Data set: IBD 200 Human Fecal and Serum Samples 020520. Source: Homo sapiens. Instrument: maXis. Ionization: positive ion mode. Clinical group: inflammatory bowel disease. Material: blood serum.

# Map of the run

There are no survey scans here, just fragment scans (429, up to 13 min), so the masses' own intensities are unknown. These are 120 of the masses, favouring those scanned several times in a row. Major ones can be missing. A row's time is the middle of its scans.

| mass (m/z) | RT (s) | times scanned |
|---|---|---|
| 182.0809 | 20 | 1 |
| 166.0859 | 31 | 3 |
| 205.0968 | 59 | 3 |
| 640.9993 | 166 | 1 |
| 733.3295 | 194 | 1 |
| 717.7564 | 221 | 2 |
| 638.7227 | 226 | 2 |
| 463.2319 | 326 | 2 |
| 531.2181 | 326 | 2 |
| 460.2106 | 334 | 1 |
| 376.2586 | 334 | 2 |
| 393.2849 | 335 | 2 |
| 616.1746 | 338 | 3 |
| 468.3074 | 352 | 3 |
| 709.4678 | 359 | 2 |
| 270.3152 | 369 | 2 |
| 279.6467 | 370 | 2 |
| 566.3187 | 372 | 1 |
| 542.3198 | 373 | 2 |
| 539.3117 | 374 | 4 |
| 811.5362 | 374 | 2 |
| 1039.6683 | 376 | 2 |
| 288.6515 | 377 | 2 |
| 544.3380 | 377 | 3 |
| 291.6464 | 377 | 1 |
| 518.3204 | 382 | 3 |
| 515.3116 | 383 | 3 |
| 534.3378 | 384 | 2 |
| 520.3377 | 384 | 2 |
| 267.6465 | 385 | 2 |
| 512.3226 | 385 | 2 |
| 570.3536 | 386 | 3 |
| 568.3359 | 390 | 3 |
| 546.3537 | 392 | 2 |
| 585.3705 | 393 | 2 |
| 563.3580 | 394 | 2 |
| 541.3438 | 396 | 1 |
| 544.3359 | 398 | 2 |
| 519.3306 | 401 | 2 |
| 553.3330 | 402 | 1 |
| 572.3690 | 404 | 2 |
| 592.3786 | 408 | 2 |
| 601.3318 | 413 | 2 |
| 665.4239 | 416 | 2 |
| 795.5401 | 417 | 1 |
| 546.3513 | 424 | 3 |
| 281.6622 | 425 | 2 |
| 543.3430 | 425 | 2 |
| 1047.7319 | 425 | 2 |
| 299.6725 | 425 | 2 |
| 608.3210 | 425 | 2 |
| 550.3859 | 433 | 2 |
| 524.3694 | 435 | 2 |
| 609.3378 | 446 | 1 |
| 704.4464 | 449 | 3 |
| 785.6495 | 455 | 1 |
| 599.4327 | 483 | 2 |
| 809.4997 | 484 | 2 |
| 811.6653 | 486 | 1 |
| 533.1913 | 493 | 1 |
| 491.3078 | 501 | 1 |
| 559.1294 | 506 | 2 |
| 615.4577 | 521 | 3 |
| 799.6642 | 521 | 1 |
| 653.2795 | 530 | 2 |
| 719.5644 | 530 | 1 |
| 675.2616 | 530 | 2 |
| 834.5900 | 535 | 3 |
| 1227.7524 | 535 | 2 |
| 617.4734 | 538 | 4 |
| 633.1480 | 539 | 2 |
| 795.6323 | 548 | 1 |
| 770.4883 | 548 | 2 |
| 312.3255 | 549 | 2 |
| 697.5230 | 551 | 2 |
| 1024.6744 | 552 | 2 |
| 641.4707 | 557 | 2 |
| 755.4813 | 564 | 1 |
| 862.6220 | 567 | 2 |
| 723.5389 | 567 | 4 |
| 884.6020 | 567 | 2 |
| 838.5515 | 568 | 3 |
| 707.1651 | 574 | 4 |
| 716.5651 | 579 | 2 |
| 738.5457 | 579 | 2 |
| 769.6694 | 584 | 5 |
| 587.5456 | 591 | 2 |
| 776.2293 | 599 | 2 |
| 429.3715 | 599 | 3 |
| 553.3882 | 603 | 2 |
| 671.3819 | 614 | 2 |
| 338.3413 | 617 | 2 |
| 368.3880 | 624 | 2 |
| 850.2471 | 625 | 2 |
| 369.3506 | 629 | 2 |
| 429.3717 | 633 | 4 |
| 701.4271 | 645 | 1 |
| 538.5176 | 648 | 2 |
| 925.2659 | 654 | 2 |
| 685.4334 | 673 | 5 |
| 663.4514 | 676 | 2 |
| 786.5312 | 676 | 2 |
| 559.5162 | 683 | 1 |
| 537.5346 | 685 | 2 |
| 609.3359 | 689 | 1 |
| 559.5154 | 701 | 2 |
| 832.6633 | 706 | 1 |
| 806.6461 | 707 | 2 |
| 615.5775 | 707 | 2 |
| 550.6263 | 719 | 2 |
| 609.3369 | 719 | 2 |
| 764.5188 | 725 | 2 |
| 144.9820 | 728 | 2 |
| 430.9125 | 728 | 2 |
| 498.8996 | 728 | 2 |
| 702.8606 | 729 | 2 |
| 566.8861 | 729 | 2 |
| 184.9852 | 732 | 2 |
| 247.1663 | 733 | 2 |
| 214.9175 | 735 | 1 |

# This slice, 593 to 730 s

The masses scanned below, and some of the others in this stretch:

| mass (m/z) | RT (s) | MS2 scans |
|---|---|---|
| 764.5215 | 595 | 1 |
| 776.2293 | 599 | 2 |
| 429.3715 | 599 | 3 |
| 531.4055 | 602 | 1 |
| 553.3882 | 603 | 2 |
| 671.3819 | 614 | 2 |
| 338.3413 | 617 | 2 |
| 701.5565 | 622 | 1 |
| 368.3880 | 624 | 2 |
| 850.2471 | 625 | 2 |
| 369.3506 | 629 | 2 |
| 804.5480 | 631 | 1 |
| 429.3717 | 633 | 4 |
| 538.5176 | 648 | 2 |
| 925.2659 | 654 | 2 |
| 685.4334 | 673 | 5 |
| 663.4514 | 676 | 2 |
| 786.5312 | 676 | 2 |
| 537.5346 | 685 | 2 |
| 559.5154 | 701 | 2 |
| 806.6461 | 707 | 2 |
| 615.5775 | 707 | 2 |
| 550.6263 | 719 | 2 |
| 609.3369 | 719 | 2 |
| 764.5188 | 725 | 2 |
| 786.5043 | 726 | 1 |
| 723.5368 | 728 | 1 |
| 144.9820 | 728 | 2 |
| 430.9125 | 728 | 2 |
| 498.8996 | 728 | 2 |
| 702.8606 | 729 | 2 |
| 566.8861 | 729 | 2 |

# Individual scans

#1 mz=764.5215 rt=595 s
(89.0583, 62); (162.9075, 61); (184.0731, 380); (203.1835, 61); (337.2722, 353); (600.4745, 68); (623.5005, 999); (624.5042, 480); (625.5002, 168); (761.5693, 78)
Composition C43H75NO8P+; not identified further. This scan alone may not settle the call.

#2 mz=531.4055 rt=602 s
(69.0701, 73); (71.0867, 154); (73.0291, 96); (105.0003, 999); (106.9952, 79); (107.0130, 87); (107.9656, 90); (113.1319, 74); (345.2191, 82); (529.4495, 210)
Tentative composition C30H59O5S+. (p = 0.67).
Structure candidates for C30H58O5S [M+H]+, most likely first: Didodecyl 3,3'-sulphinylbispropionate, CCCCCCCCCCCCOC(=O)CC[S+]([O-])CCC(=O)OCCCCCCCCCCCC 0.39 | CCCCCCCCCCCCOC(=O)CCSCCC(OCCCCCCCCCCCC)=[O+][O-] 0.04 | dibutyl 2-(1-hexadecoxyethylsulfanyl)butanedioate, CCCCCCCCCCCCCCCCOC(C)SC(CC(=O)OCCCC)C(=O)OCCCC 0.03 | other 0.54
Assigned peaks: m/z 69.0701 C5H9+ | m/z 71.0867 C5H11+ | m/z 73.0291 C3H5O2+ | m/z 105.0003 C3H5O2S+ | m/z 113.1319 C8H17+

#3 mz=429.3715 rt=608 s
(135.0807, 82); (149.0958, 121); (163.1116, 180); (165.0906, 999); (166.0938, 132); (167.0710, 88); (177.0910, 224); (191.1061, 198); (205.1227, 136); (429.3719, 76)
Composition C29H49O2+; not identified further. This scan alone may not settle the call. (p = 0.96).
Structure candidates for C29H48O2 [M+H]+, most likely first: Cc1c(C)c2c(c(C)c1O)CCC(C)(C=CCC(C)CCCC(C)CCCC(C)C)O2 0.23 | other 0.77
Assigned peaks: m/z 135.0807 C9H11O+ | m/z 149.0958 C10H13O+ | m/z 163.1116 C11H15O+ | m/z 165.0906 C10H13O2+ | m/z 177.0910 C11H13O2+ | m/z 205.1227 C13H17O2+ | m/z 429.3719 C29H49O2+ precursor

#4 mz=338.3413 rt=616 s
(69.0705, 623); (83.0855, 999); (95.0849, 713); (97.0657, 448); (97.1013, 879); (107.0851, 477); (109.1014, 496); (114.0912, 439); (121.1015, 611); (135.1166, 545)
Likely formula C22H43NO ([M+H]+, ion C22H44NO+). (p = 0.93).
Assigned peaks: m/z 69.0705 C5H9+ | m/z 83.0855 C6H11+ | m/z 95.0849 C7H11+ | m/z 97.0657 C6H9O+ | m/z 97.1013 C7H13+ | m/z 107.0851 C8H11+ | m/z 109.1014 C8H13+ | m/z 114.0912 C6H12NO+ | m/z 121.1015 C9H13+ | m/z 135.1166 C10H15+

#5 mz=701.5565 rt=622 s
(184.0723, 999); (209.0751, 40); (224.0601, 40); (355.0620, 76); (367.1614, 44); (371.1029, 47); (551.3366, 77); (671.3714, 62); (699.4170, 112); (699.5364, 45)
Composition C39H78N2O6P+; not identified further.

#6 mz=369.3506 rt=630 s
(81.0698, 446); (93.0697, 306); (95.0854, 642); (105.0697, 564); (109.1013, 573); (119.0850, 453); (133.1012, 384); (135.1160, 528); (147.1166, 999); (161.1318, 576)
Likely formula C27H48O2 ([M+H-2H2O]+, ion C27H45+). (p = 0.83).
Structure candidates for C27H48O2 [M+H-2H2O]+, most likely first: 5-beta-cholestan-3-beta,6-beta-diol, CC(C)CCCC(C)C1CCC2C3CC(O)C4CC(O)CCC4(C)C3CCC12C 0.13 | CC(C)CCCC(C)C1CCC2C3CCC4CC(O)CC(O)C4(C)C3CCC12C 0.06 | 5beta-cholestane-3alpha,7alpha-diol, CC(C)CCCC(C)C1CCC2C3C(O)CC4CC(O)CCC4(C)C3CCC12C 0.05 | 5alpha-Hydroxycholesterol, CC(C)CCCC(C)C1CCC2C3CCC4(O)CC(O)CCC4(C)C3CCC12C 0.05 | other 0.71
Assigned peaks: m/z 81.0698 C6H9+ | m/z 93.0697 C7H9+ | m/z 95.0854 C7H11+ | m/z 105.0697 C8H9+ | m/z 109.1013 C8H13+ | m/z 119.0850 C9H11+ | m/z 133.1012 C10H13+ | m/z 147.1166 C11H15+

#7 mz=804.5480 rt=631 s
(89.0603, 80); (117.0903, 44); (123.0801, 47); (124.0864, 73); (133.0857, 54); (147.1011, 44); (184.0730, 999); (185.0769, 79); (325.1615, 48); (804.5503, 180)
Lipid: PC 38:7 (C46H78NO8P, [M+H]+). Only the total of carbons and double bonds is known.
Assigned peaks: m/z 123.0801 C8H11O+ | m/z 147.1011 C7H15O3+ | m/z 184.0730 C5H15NO4P+ | m/z 804.5503 C46H79NO8P+ precursor

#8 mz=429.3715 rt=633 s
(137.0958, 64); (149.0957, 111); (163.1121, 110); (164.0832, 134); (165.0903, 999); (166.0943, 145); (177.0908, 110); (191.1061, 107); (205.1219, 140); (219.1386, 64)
Composition C29H49O2+; not identified further. This scan alone may not settle the call.

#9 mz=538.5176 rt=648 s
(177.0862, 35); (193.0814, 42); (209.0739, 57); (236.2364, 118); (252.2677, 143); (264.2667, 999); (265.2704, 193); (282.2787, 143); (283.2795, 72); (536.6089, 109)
Composition C34H68NO3+; not identified further. This scan alone may not settle the call.

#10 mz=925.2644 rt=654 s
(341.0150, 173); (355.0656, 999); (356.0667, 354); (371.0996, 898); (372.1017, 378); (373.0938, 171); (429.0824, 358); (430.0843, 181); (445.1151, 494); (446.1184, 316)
Reads as siloxane background ion. (p = 0.95)

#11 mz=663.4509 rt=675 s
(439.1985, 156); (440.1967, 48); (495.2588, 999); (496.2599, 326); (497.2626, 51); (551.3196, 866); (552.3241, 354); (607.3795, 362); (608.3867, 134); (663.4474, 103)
Tentative composition C42H64O4P+. Much of the strong signal is not assigned to this ion.

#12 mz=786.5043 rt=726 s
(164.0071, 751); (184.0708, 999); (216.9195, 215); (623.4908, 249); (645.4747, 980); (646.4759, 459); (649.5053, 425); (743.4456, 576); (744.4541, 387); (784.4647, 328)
Tentative composition C43H74NNaO8P+. This ion alone may not settle the call.

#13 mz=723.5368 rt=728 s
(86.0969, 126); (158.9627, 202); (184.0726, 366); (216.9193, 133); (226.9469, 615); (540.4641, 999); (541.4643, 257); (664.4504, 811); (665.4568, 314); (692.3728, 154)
Tentative composition C39H77N2NaO6P+. This ion alone may not settle the call.

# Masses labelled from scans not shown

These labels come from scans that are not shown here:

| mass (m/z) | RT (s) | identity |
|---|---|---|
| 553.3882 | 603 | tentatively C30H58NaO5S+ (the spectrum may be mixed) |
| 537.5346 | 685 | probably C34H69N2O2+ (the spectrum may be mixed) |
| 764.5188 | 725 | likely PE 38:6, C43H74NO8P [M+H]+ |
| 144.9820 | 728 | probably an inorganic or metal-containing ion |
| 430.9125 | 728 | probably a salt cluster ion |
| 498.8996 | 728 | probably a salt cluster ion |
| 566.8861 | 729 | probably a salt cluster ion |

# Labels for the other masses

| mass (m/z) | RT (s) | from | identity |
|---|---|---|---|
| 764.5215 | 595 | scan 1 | probably C43H75NO8P+ |
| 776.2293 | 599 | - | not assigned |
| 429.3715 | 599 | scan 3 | probably C29H49O2+ |
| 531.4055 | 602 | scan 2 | tentatively C30H59O5S+ |
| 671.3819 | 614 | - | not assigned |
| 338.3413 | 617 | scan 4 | probably C22H43NO [M+H]+ |
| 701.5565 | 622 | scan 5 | probably C39H78N2O6P+ |
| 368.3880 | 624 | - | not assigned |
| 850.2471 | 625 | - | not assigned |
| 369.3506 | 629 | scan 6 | probably C27H48O2 [M+H-2H2O]+ |
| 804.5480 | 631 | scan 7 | PC 38:7, C46H78NO8P [M+H]+ |
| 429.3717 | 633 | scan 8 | probably C29H49O2+ |
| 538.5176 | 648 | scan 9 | probably C34H68NO3+ |
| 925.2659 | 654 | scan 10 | probably a siloxane background ion |
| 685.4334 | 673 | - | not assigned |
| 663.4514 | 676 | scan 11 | tentatively C42H64O4P+ (the spectrum may be mixed) |
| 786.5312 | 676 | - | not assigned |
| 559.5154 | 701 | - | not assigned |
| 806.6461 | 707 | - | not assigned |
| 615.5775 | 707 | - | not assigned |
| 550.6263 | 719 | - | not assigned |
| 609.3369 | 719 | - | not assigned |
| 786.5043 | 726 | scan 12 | tentatively C43H74NNaO8P+ |
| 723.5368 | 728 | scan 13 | tentatively C39H77N2NaO6P+ |
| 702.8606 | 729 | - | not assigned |